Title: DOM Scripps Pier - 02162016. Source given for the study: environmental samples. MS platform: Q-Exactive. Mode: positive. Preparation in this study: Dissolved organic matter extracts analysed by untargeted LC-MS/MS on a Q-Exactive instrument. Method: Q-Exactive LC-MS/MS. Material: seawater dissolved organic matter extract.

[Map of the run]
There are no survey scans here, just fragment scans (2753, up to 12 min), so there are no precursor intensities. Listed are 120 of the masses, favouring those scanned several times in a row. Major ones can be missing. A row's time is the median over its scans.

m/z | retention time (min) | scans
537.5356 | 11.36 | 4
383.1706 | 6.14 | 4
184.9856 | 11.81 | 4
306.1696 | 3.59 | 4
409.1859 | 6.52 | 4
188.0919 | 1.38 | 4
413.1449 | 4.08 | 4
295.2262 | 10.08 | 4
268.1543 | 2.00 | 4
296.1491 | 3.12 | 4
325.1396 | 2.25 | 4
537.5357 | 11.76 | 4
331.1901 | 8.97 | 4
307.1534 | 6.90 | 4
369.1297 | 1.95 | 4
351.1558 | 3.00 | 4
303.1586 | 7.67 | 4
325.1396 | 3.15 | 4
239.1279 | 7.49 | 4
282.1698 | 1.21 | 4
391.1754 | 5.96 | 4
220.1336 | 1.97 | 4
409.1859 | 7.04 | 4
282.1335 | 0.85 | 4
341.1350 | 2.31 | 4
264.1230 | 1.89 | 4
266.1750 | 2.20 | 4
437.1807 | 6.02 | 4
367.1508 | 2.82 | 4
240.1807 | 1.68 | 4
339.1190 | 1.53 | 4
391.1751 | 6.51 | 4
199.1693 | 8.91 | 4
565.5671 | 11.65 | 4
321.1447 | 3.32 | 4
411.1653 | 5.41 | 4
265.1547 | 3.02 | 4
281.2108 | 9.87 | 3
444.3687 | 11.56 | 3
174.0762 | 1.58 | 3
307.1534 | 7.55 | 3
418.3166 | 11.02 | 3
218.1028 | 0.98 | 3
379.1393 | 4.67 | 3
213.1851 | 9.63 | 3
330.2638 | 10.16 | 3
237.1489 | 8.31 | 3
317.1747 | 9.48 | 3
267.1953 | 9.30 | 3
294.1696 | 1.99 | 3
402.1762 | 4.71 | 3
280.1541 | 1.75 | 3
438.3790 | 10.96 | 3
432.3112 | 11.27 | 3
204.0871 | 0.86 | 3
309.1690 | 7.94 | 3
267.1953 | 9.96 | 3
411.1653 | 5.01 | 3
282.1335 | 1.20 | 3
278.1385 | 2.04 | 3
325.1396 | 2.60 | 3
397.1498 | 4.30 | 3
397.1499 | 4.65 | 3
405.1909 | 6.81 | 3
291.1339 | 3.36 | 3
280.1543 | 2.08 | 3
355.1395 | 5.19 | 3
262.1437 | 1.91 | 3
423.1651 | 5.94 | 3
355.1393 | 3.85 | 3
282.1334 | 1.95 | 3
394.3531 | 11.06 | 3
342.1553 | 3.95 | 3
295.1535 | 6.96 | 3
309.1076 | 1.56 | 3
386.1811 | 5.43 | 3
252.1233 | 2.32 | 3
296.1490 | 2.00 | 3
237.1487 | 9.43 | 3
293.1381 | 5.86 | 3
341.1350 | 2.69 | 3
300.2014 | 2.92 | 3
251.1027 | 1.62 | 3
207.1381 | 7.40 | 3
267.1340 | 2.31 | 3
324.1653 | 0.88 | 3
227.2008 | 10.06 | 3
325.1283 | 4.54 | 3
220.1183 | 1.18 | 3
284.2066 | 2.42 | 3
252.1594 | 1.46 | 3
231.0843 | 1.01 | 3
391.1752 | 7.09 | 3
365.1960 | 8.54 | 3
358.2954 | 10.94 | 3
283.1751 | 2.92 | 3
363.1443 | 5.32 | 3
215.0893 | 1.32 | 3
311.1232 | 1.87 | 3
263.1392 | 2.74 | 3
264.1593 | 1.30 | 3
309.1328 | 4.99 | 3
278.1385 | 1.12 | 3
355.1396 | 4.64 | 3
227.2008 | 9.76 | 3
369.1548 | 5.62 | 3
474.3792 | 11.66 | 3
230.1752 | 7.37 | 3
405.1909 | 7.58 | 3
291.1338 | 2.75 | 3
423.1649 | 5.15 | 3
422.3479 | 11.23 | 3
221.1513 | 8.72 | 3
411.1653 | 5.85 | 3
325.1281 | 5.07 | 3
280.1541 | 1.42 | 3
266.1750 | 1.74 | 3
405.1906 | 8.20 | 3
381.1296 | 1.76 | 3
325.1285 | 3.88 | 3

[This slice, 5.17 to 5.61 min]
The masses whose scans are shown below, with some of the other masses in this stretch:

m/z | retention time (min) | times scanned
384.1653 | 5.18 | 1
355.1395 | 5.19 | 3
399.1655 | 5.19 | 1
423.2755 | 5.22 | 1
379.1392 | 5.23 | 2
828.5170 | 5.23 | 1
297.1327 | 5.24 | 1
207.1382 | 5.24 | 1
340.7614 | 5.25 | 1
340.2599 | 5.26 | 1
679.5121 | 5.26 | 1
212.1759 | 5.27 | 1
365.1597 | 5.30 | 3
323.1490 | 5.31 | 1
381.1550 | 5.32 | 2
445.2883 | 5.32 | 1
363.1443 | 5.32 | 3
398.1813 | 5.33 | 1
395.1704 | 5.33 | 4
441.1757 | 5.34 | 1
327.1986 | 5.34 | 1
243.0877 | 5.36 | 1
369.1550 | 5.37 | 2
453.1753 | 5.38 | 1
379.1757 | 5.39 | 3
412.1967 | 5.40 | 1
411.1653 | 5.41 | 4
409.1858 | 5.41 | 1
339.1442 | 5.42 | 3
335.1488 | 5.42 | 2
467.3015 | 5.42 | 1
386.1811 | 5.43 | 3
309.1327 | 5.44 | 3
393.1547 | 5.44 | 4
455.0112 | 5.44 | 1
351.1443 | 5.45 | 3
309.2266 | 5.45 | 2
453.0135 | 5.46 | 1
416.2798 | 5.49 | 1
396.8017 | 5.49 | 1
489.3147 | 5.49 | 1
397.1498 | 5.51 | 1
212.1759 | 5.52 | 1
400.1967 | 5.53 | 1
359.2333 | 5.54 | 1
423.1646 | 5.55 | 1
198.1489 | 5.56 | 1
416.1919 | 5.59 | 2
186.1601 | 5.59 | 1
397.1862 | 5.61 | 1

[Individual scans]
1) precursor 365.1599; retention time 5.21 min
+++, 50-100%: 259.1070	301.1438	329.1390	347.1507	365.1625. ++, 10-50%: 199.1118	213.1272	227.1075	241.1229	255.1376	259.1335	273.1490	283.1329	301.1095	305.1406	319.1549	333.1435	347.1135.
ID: Mass differences fit H2O to 347.1507, 2 H2O to 329.1390, CH2O2 to 319.1549, CH2O2 + H2O to 301.1438.

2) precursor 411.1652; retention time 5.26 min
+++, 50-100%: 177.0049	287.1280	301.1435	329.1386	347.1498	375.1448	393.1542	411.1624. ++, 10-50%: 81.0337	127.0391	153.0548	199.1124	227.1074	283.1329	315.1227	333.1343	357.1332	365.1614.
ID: Mass differences fit H2O to 393.1542, 2 H2O to 375.1448, 3 H2O to 357.1332, CH2O2 + H2O to 347.1498. Fragments with one fitting formula: 153.0548 C8H9O3+, 127.0391 C6H7O3+, 81.0337 C5H5O+.

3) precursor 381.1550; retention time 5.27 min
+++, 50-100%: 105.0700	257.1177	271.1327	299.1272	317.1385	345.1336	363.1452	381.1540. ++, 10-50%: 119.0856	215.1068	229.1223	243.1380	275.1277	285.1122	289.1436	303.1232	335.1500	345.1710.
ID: Composition C19H25O8+; not identified further.
Peaks:
- 105.0700 C8H9+
- 119.0856 C9H11+
- 215.1068 C14H15O2+ loss of C5H10O6
- 229.1223 C15H17O2+ loss of C4H8O6
- 243.1380 C16H19O2+ loss of C3H6O6
- 257.1177 C16H17O3+ loss of C3H8O5
- 271.1327 C17H19O3+ loss of C2H6O5
- 275.1277 C16H19O4+ loss of C3H6O4
- 285.1122 C17H17O4+
- 289.1436 C17H21O4+ loss of C2H4O4
- 299.1272 C18H19O4+
- 303.1232 C17H19O5+ loss of C2H6O3
- 317.1385 C18H21O5+ loss of CH2O2 + H2O
- 335.1500 C18H23O6+ loss of CH2O2
- 345.1336 C19H21O6+ loss of 2 H2O
- 363.1452 C19H23O7+ loss of H2O
- 381.1540 C19H25O8+ (precursor)

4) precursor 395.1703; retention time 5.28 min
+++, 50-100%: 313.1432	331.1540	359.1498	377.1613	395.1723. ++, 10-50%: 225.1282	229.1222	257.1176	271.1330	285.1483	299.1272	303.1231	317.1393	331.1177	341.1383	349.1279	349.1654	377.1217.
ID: Ion C20H27O8+, likely [M+H]+ of C20H26O8; structure open. Likely class: Prenol lipids.
Peaks:
- 225.1282 C16H17O+ loss of C4H10O7
- 229.1222 C15H17O2+ loss of C5H10O6
- 257.1176 C16H17O3+ loss of C4H10O5
- 271.1330 C17H19O3+ loss of C3H8O5
- 285.1483 C18H21O3+ loss of C2H6O5
- 299.1272 C18H19O4+
- 303.1231 C17H19O5+ loss of C3H8O3
- 313.1432 C19H21O4+
- 317.1393 C18H21O5+ loss of C2H6O3
- 331.1177 C18H19O6+
- 331.1540 C19H23O5+ loss of CH2O2 + H2O
- 341.1383 C20H21O5+ loss of 3 H2O
- 349.1279 C18H21O7+ loss of C2H6O
- 349.1654 C19H25O6+ loss of CH2O2
- 359.1498 C20H23O6+ loss of 2 H2O
- 377.1613 C20H25O7+ loss of H2O
- 395.1723 C20H27O8+ (precursor)

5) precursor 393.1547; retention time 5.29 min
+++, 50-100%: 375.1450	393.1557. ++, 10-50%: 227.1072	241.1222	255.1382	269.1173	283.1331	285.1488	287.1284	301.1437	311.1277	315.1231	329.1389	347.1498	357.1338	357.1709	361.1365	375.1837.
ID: Composition C20H25O8+; not identified further.
Peaks:
- 227.1072 C15H15O2+ loss of C5H10O6
- 241.1222 C16H17O2+ loss of C4H8O6
- 255.1382 C17H19O2+ loss of C3H6O6
- 269.1173 C17H17O3+ loss of C3H8O5
- 283.1331 C18H19O3+ loss of C2H6O5
- 285.1488 C18H21O3+ loss of C2H4O5
- 287.1284 C17H19O4+ loss of C3H6O4
- 301.1437 C18H21O4+ loss of C2H4O4
- 311.1277 C19H19O4+
- 315.1231 C18H19O5+ loss of C2H6O3
- 329.1389 C19H21O5+ loss of CH2O2 + H2O
- 347.1498 C19H23O6+ loss of CH2O2
- 357.1338 C20H21O6+ loss of 2 H2O
- 375.1450 C20H23O7+ loss of H2O
- 393.1557 C20H25O8+ (precursor)

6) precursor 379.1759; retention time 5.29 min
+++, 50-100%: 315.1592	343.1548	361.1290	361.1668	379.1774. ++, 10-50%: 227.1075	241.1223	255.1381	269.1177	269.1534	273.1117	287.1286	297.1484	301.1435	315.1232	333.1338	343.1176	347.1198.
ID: Ion C20H27O7+, likely [M+H]+ of C20H26O7; structure open.
Peaks:
- 227.1075 C15H15O2+ loss of C5H12O5
- 241.1223 C16H17O2+ loss of C4H10O5
- 255.1381 C17H19O2+ loss of C3H8O5
- 269.1177 C17H17O3+
- 269.1534 C18H21O2+ loss of C2H6O5
- 273.1117 C16H17O4+ loss of C4H10O3
- 287.1286 C17H19O4+ loss of C3H8O3
- 297.1484 C19H21O3+
- 301.1435 C18H21O4+ loss of C2H6O3
- 315.1232 C18H19O5+
- 315.1592 C19H23O4+ loss of CH2O2 + H2O
- 333.1338 C18H21O6+ loss of C2H6O
- 343.1548 C20H23O5+ loss of 2 H2O
- 379.1774 C20H27O7+ (precursor)

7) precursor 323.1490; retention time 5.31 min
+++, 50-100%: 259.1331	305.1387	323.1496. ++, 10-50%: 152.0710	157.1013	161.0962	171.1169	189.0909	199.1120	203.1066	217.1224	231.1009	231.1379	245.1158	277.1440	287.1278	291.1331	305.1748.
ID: Composition C17H23O6+; not identified further.
Peaks:
- 157.1013 C12H13+ loss of C5H10O6
- 161.0962 C11H13O+ loss of C6H10O5
- 171.1169 C13H15+ loss of C4H8O6
- 189.0909 C12H13O2+ loss of C5H10O4
- 199.1120 C14H15O+ loss of C3H8O5
- 203.1066 C13H15O2+ loss of C4H8O4
- 217.1224 C14H17O2+ loss of C3H6O4
- 231.1009 C14H15O3+ loss of C3H8O3
- 231.1379 C15H19O2+ loss of C2H4O4
- 259.1331 C16H19O3+ loss of CH2O2 + H2O
- 277.1440 C16H21O4+ loss of CH2O2
- 287.1278 C17H19O4+ loss of 2 H2O
- 305.1387 C17H21O5+ loss of H2O
- 323.1496 C17H23O6+ (precursor)

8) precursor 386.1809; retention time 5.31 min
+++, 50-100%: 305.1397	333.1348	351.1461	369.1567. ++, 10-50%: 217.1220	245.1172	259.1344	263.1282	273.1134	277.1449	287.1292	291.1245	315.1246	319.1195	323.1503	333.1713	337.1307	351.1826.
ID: Ion C18H28NO8+, likely [M+NH4]+ of C18H24O8; structure open.
Peaks:
- 217.1220 C14H17O2+ loss of C4H11NO6
- 245.1172 C15H17O3+
- 263.1282 C15H19O4+ loss of C3H9NO4
- 273.1134 C16H17O4+
- 277.1449 C16H21O4+ loss of C2H7NO4
- 287.1292 C17H19O4+
- 305.1397 C17H21O5+
- 323.1503 C17H23O6+ loss of CH5NO2
- 333.1348 C18H21O6+ loss of 2 H2O + NH3

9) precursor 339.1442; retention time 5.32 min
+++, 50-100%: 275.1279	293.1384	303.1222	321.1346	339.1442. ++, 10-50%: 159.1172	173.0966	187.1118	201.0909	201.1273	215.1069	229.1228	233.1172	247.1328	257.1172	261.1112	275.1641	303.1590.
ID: Ion C17H23O7+, likely [M+H]+ of C17H22O7; structure open.
Peaks:
- 159.1172 C12H15+ loss of C5H8O7
- 173.0966 C12H13O+ loss of C5H10O6
- 187.1118 C13H15O+ loss of C4H8O6
- 201.0909 C13H13O2+ loss of C4H10O5
- 201.1273 C14H17O+ loss of C3H6O6
- 215.1069 C14H15O2+ loss of C3H8O5
- 229.1228 C15H17O2+ loss of C2H6O5
- 233.1172 C14H17O3+ loss of C3H6O4
- 247.1328 C15H19O3+ loss of C2H4O4
- 257.1172 C16H17O3+
- 275.1279 C16H19O4+ loss of CH2O2 + H2O
- 293.1384 C16H21O5+ loss of CH2O2
- 303.1222 C17H19O5+ loss of 2 H2O
- 321.1346 C17H21O6+ loss of H2O
- 339.1442 C17H23O7+ (precursor)

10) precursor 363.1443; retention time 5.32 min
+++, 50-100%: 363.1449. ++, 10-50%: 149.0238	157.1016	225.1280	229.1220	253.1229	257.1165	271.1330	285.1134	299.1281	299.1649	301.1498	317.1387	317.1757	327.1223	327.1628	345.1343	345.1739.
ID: Ion C19H23O7+, likely [M+H]+ of C19H22O7; structure open.
Peaks:
- 149.0238 C8H5O3+
- 157.1016 C12H13+
- 225.1280 C16H17O+ loss of C3H6O6
- 229.1220 C15H17O2+ loss of C4H6O5
- 253.1229 C17H17O2+ loss of C2H6O5
- 257.1165 C16H17O3+ loss of C3H6O4
- 271.1330 C17H19O3+ loss of C2H4O4
- 285.1134 C17H17O4+ loss of C2H6O3
- 299.1281 C18H19O4+ loss of CH2O2 + H2O
- 317.1387 C18H21O5+ loss of CH2O2
- 327.1223 C19H19O5+ loss of 2 H2O
- 345.1343 C19H21O6+ loss of H2O
- 363.1449 C19H23O7+ (precursor)

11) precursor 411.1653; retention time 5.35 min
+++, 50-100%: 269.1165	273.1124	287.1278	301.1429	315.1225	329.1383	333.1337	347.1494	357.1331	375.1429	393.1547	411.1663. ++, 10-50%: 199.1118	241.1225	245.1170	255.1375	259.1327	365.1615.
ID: [M+H]+ of C20H26O9; a weak lead is Bruceine D, CC1=CC(=O)C(O)C2(C)C1CC1OC(=O)C(O)C3(O)C4(C)OCC13C2C(O)C4O or something close to it.
Peaks:
- 199.1118 C14H15O+
- 241.1225 C16H17O2+ loss of C4H10O7
- 245.1170 C15H17O3+ loss of C5H10O6
- 255.1375 C17H19O2+ loss of C3H8O7
- 259.1327 C16H19O3+ loss of C4H8O6
- 269.1165 C17H17O3+
- 273.1124 C16H17O4+ loss of C4H10O5
- 287.1278 C17H19O4+ loss of C3H8O5
- 301.1429 C18H21O4+ loss of C2H6O5
- 315.1225 C18H19O5+
- 329.1383 C19H21O5+
- 333.1337 C18H21O6+ loss of C2H6O3
- 347.1494 C19H23O6+ loss of CH2O2 + H2O
- 357.1331 C20H21O6+ loss of 3 H2O
- 375.1429 C20H23O7+ loss of 2 H2O
- 393.1547 C20H25O8+ loss of H2O
- 411.1663 C20H27O9+ (precursor)

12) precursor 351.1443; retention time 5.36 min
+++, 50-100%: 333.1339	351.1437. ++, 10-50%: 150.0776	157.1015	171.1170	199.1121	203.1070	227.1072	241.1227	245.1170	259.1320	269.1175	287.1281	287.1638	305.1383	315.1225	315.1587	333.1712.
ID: Composition C18H23O7+; not identified further.
Peaks:
- 157.1015 C12H13+ loss of C6H10O7
- 171.1170 C13H15+ loss of C5H8O7
- 199.1121 C14H15O+ loss of C4H8O6
- 203.1070 C13H15O2+ loss of C5H8O5
- 227.1072 C15H15O2+ loss of C3H8O5
- 241.1227 C16H17O2+ loss of C2H6O5
- 245.1170 C15H17O3+ loss of C3H6O4
- 269.1175 C17H17O3+
- 287.1281 C17H19O4+ loss of CH2O2 + H2O
- 305.1383 C17H21O5+ loss of CH2O2
- 315.1225 C18H19O5+ loss of 2 H2O
- 333.1339 C18H21O6+ loss of H2O
- 351.1437 C18H23O7+ (precursor)

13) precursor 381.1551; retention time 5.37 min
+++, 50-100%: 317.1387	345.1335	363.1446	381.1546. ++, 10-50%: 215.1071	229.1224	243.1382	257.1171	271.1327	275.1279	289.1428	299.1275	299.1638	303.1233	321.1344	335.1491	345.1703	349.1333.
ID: Composition C19H25O8+; not identified further.
Peaks:
- 215.1071 C14H15O2+ loss of C5H10O6
- 229.1224 C15H17O2+ loss of C4H8O6
- 243.1382 C16H19O2+ loss of C3H6O6
- 257.1171 C16H17O3+ loss of C3H8O5
- 271.1327 C17H19O3+ loss of C2H6O5
- 275.1279 C16H19O4+ loss of C3H6O4
- 289.1428 C17H21O4+ loss of C2H4O4
- 299.1275 C18H19O4+
- 303.1233 C17H19O5+ loss of C2H6O3
- 317.1387 C18H21O5+ loss of CH2O2 + H2O
- 321.1344 C17H21O6+ loss of C2H4O2
- 335.1491 C18H23O6+ loss of CH2O2
- 345.1335 C19H21O6+ loss of 2 H2O
- 363.1446 C19H23O7+ loss of H2O
- 381.1546 C19H25O8+ (precursor)

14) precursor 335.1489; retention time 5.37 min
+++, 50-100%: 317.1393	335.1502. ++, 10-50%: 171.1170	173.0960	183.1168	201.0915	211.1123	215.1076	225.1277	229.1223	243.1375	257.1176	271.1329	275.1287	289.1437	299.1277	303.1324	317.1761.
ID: Composition C18H23O6+; not identified further.
Peaks:
- 171.1170 C13H15+ loss of C5H8O6
- 173.0960 C12H13O+ loss of C6H10O5
- 183.1168 C14H15+ loss of C4H8O6
- 201.0915 C13H13O2+ loss of C5H10O4
- 211.1123 C15H15O+ loss of C3H8O5
- 215.1076 C14H15O2+ loss of C4H8O4
- 225.1277 C16H17O+ loss of C2H6O5
- 229.1223 C15H17O2+ loss of C3H6O4
- 243.1375 C16H19O2+ loss of C2H4O4
- 257.1176 C16H17O3+ loss of C2H6O3
- 271.1329 C17H19O3+ loss of CH2O2 + H2O
- 275.1287 C16H19O4+ loss of C2H4O2
- 289.1437 C17H21O4+ loss of CH2O2
- 299.1277 C18H19O4+ loss of 2 H2O
- 317.1393 C18H21O5+ loss of H2O
- 335.1502 C18H23O6+ (precursor)

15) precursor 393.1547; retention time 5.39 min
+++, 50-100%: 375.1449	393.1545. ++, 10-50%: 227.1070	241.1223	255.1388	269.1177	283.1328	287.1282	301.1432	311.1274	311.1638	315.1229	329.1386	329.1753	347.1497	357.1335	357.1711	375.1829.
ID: Composition C20H25O8+; not identified further.
Peaks:
- 227.1070 C15H15O2+ loss of C5H10O6
- 241.1223 C16H17O2+ loss of C4H8O6
- 255.1388 C17H19O2+ loss of C3H6O6
- 269.1177 C17H17O3+ loss of C3H8O5
- 283.1328 C18H19O3+ loss of C2H6O5
- 287.1282 C17H19O4+ loss of C3H6O4
- 301.1432 C18H21O4+ loss of C2H4O4
- 311.1274 C19H19O4+
- 315.1229 C18H19O5+ loss of C2H6O3
- 329.1386 C19H21O5+ loss of CH2O2 + H2O
- 347.1497 C19H23O6+ loss of CH2O2
- 357.1335 C20H21O6+ loss of 2 H2O
- 375.1449 C20H23O7+ loss of H2O
- 393.1545 C20H25O8+ (precursor)

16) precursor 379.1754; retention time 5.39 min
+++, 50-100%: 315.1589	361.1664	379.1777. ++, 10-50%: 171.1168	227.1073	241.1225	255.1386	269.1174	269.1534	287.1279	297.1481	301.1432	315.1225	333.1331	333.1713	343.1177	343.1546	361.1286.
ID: Ion C20H27O7+, likely [M+H]+ of C20H26O7; structure open.
Peaks:
- 171.1168 C13H15+
- 227.1073 C15H15O2+ loss of C5H12O5
- 241.1225 C16H17O2+ loss of C4H10O5
- 255.1386 C17H19O2+ loss of C3H8O5
- 269.1174 C17H17O3+
- 269.1534 C18H21O2+ loss of C2H6O5
- 287.1279 C17H19O4+ loss of C3H8O3
- 297.1481 C19H21O3+
- 301.1432 C18H21O4+ loss of C2H6O3
- 315.1225 C18H19O5+
- 315.1589 C19H23O4+ loss of CH2O2 + H2O
- 333.1331 C18H21O6+ loss of C2H6O
- 333.1713 C19H25O5+ loss of CH2O2
- 343.1546 C20H23O5+ loss of 2 H2O
- 361.1664 C20H25O6+ loss of H2O
- 379.1777 C20H27O7+ (precursor)

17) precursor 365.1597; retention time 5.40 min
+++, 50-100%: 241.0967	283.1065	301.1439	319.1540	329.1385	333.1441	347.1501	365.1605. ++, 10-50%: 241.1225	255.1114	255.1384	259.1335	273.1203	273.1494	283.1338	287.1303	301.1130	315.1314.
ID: Ion C19H25O7+, likely [M+H]+ of C19H24O7; structure open.
Peaks:
- 241.1225 C16H17O2+ loss of C3H8O5
- 255.1384 C17H19O2+ loss of C2H6O5
- 259.1335 C16H19O3+ loss of C3H6O4
- 273.1494 C17H21O3+ loss of C2H4O4
- 283.1338 C18H19O3+
- 301.1439 C18H21O4+ loss of CH2O2 + H2O
- 319.1540 C18H23O5+ loss of CH2O2
- 329.1385 C19H21O5+ loss of 2 H2O
- 347.1501 C19H23O6+ loss of H2O
- 365.1605 C19H25O7+ (precursor)

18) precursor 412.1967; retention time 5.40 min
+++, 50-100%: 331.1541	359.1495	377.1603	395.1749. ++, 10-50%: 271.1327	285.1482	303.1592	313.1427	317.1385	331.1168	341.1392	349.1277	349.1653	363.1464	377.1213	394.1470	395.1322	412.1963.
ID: Ion C20H30NO8+, likely [M+NH4]+ of C20H26O8; structure open.
Peaks:
- 271.1327 C17H19O3+
- 285.1482 C18H21O3+
- 303.1592 C18H23O4+ loss of C2H7NO4
- 313.1427 C19H21O4+
- 317.1385 C18H21O5+
- 331.1168 C18H19O6+
- 331.1541 C19H23O5+
- 341.1392 C20H21O5+
- 349.1277 C18H21O7+
- 349.1653 C19H25O6+ loss of CH5NO2
- 359.1495 C20H23O6+ loss of 2 H2O + NH3
- 377.1603 C20H25O7+ loss of H2O + NH3
- 412.1963 C20H30NO8+ (precursor)

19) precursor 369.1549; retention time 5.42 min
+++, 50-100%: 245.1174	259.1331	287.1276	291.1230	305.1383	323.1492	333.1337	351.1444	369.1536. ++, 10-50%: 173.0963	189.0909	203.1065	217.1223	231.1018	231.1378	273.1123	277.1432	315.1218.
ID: Appears at about the same time as scan 8, and together they fit one molecule, C18H24O8, as [M+NH4]+ there and [M+H]+ here. The ion is then C18H25O8+.
Peaks:
- 173.0963 C12H13O+ loss of C6H12O7
- 189.0909 C12H13O2+ loss of C6H12O6
- 203.1065 C13H15O2+ loss of C5H10O6
- 217.1223 C14H17O2+ loss of C4H8O6
- 231.1018 C14H15O3+ loss of C4H10O5
- 231.1378 C15H19O2+ loss of C3H6O6
- 245.1174 C15H17O3+ loss of C3H8O5
- 259.1331 C16H19O3+ loss of C2H6O5
- 273.1123 C16H17O4+
- 277.1432 C16H21O4+ loss of C2H4O4
- 287.1276 C17H19O4+
- 291.1230 C16H19O5+ loss of C2H6O3
- 305.1383 C17H21O5+ loss of CH2O2 + H2O
- 315.1218 C18H19O5+ loss of 3 H2O
- 323.1492 C17H23O6+ loss of CH2O2
- 333.1337 C18H21O6+ loss of 2 H2O
- 351.1444 C18H23O7+ loss of H2O
- 369.1536 C18H25O8+ (precursor)

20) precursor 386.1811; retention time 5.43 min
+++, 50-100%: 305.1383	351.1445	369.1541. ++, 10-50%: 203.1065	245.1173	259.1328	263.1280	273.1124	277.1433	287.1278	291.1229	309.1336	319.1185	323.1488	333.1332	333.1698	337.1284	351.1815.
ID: Ion C18H28NO8+, likely [M+NH4]+ of C18H24O8; structure open.
Peaks:
- 203.1065 C13H15O2+ loss of C5H13NO6
- 245.1173 C15H17O3+
- 259.1328 C16H19O3+
- 263.1280 C15H19O4+ loss of C3H9NO4
- 273.1124 C16H17O4+
- 277.1433 C16H21O4+ loss of C2H7NO4
- 287.1278 C17H19O4+
- 291.1229 C16H19O5+
- 305.1383 C17H21O5+
- 309.1336 C16H21O6+ loss of C2H7NO2
- 319.1185 C17H19O6+
- 323.1488 C17H23O6+ loss of CH5NO2
- 333.1332 C18H21O6+ loss of 2 H2O + NH3
- 337.1284 C17H21O7+
- 351.1445 C18H23O7+ loss of H2O + NH3
- 369.1541 C18H25O8+ loss of NH3

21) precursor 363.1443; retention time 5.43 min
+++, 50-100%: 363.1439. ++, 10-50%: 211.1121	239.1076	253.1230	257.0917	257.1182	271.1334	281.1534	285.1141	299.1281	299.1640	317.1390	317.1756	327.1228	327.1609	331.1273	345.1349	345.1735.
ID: Ion C19H23O7+, likely [M+H]+ of C19H22O7; structure open.
Peaks:
- 211.1121 C15H15O+ loss of C4H8O6
- 239.1076 C16H15O2+ loss of C3H8O5
- 253.1230 C17H17O2+ loss of C2H6O5
- 257.1182 C16H17O3+ loss of C3H6O4
- 271.1334 C17H19O3+ loss of C2H4O4
- 299.1281 C18H19O4+ loss of CH2O2 + H2O
- 317.1390 C18H21O5+ loss of CH2O2
- 327.1228 C19H19O5+ loss of 2 H2O
- 345.1349 C19H21O6+ loss of H2O
- 363.1439 C19H23O7+ (precursor)

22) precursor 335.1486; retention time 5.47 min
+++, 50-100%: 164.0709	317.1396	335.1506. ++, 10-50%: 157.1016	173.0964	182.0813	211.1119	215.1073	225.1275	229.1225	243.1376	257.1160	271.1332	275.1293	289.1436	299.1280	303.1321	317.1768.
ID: Ion C18H23O6+, likely [M+H]+ of C18H22O6; structure open.
Peaks:
- 157.1016 C12H13+ loss of C6H10O6
- 173.0964 C12H13O+ loss of C6H10O5
- 211.1119 C15H15O+ loss of C3H8O5
- 215.1073 C14H15O2+ loss of C4H8O4
- 225.1275 C16H17O+ loss of C2H6O5
- 229.1225 C15H17O2+ loss of C3H6O4
- 243.1376 C16H19O2+ loss of C2H4O4
- 271.1332 C17H19O3+ loss of CH2O2 + H2O
- 289.1436 C17H21O4+ loss of CH2O2
- 299.1280 C18H19O4+ loss of 2 H2O
- 317.1396 C18H21O5+ loss of H2O
- 335.1506 C18H23O6+ (precursor)

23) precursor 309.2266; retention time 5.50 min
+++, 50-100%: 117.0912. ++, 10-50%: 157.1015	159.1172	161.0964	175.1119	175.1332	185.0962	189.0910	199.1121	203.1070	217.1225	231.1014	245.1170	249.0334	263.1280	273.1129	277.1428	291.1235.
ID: Ion C15H33O6+, likely [M+H]+ of C15H32O6; structure open. Some main peaks are unassigned, so the spectrum may be mixed.

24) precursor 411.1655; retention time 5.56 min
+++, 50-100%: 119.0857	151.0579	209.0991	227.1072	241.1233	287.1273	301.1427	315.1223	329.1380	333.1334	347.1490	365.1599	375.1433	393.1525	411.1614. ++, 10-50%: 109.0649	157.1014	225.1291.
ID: Tentative composition C20H27O9+.
Peaks:
- 109.0649 C7H9O+
- 119.0857 C9H11+
- 157.1014 C12H13+
- 227.1072 C15H15O2+ loss of C5H12O7
- 241.1233 C16H17O2+ loss of C4H10O7
- 287.1273 C17H19O4+ loss of C3H8O5
- 301.1427 C18H21O4+ loss of C2H6O5
- 315.1223 C18H19O5+
- 329.1380 C19H21O5+
- 333.1334 C18H21O6+ loss of C2H6O3
- 347.1490 C19H23O6+ loss of CH2O2 + H2O
- 365.1599 C19H25O7+ loss of CH2O2
- 375.1433 C20H23O7+ loss of 2 H2O
- 411.1614 C20H27O9+ (precursor)

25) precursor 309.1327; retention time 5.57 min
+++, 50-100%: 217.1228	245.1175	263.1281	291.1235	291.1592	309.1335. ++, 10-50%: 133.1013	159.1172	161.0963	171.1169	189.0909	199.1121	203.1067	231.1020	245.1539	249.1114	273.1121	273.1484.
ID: Ion C16H21O6+, likely [M+H]+ of C16H20O6; structure open.
Peaks:
- 133.1013 C10H13+ loss of C6H8O6
- 159.1172 C12H15+ loss of C4H6O6
- 161.0963 C11H13O+ loss of C5H8O5
- 171.1169 C13H15+ loss of C3H6O6
- 189.0909 C12H13O2+ loss of C4H8O4
- 199.1121 C14H15O+ loss of C2H6O5
- 203.1067 C13H15O2+ loss of C3H6O4
- 217.1228 C14H17O2+ loss of C2H4O4
- 231.1020 C14H15O3+ loss of C2H6O3
- 245.1175 C15H17O3+ loss of CH2O2 + H2O
- 263.1281 C15H19O4+ loss of CH2O2
- 273.1121 C16H17O4+ loss of 2 H2O
- 291.1235 C16H19O5+ loss of H2O
- 309.1335 C16H21O6+ (precursor)

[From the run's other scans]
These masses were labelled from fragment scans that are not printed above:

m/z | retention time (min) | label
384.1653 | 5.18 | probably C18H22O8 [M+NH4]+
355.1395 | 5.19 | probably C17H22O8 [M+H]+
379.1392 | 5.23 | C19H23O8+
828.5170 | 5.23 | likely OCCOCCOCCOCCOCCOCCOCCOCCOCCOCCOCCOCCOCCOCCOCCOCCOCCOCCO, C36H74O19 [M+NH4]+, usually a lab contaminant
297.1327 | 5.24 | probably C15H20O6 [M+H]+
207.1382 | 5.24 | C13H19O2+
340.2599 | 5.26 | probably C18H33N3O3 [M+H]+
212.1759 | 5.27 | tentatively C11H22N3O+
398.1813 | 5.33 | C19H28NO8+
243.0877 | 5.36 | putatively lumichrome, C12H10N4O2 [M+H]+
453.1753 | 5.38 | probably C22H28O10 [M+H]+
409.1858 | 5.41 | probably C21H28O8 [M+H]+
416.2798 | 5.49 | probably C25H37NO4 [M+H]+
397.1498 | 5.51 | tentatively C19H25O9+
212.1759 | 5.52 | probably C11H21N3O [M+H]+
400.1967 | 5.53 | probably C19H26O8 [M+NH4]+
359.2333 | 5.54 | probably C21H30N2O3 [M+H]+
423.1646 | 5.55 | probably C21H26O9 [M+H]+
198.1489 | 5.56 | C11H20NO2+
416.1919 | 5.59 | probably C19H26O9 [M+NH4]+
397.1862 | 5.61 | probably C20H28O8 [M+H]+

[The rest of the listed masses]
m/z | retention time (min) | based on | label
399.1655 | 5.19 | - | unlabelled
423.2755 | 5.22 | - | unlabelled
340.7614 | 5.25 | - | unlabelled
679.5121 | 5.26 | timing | probably [2M+H]+ of the molecule that gives 340.2599 (C18H33N3O3)
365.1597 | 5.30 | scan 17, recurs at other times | probably C19H24O7 [M+H]+ (perhaps background, or a peak's tail)
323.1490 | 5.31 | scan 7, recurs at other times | C17H23O6+ (perhaps background, or a peak's tail)
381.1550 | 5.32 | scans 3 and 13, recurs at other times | C19H25O8+ (perhaps background, or a peak's tail)
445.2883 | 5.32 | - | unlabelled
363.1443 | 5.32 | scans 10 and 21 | probably C19H22O7 [M+H]+
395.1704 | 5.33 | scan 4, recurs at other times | probably C20H26O8 [M+H]+ (perhaps background, or a peak's tail)
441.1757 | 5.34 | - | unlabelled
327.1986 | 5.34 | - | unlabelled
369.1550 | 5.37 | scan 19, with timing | probably [M+H]+ of the molecule that gives 386.1811 (C18H24O8)
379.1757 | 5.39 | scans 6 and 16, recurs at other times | probably C20H26O7 [M+H]+ (perhaps background, or a peak's tail)
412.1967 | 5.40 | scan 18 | probably C20H26O8 [M+NH4]+
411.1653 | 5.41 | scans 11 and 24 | tentatively Bruceine D or an isomer, C20H26O9 [M+H]+
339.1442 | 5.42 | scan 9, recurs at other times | probably C17H22O7 [M+H]+ (perhaps background, or a peak's tail)
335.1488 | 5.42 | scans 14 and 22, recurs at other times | probably C18H22O6 [M+H]+ (perhaps background, or a peak's tail)
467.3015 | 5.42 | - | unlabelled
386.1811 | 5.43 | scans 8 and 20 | probably C18H24O8 [M+NH4]+
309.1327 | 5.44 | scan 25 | probably C16H20O6 [M+H]+
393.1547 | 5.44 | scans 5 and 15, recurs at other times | C20H25O8+ (perhaps background, or a peak's tail)
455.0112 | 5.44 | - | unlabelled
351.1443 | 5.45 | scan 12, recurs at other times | C18H23O7+ (perhaps background, or a peak's tail)
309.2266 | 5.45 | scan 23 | probably C15H32O6 [M+H]+ (the spectrum may be mixed)
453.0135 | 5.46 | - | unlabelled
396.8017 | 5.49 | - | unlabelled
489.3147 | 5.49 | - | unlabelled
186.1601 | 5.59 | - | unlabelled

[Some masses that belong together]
- At 5.26 min, 2 masses probably come from one molecule, C18H33N3O3: 340.2599 [M+H]+ and 679.5121 [2M+H]+.
- At 5.43 min, 2 masses probably come from one molecule, C18H24O8: 386.1811 [M+NH4]+ and 369.1550 [M+H]+.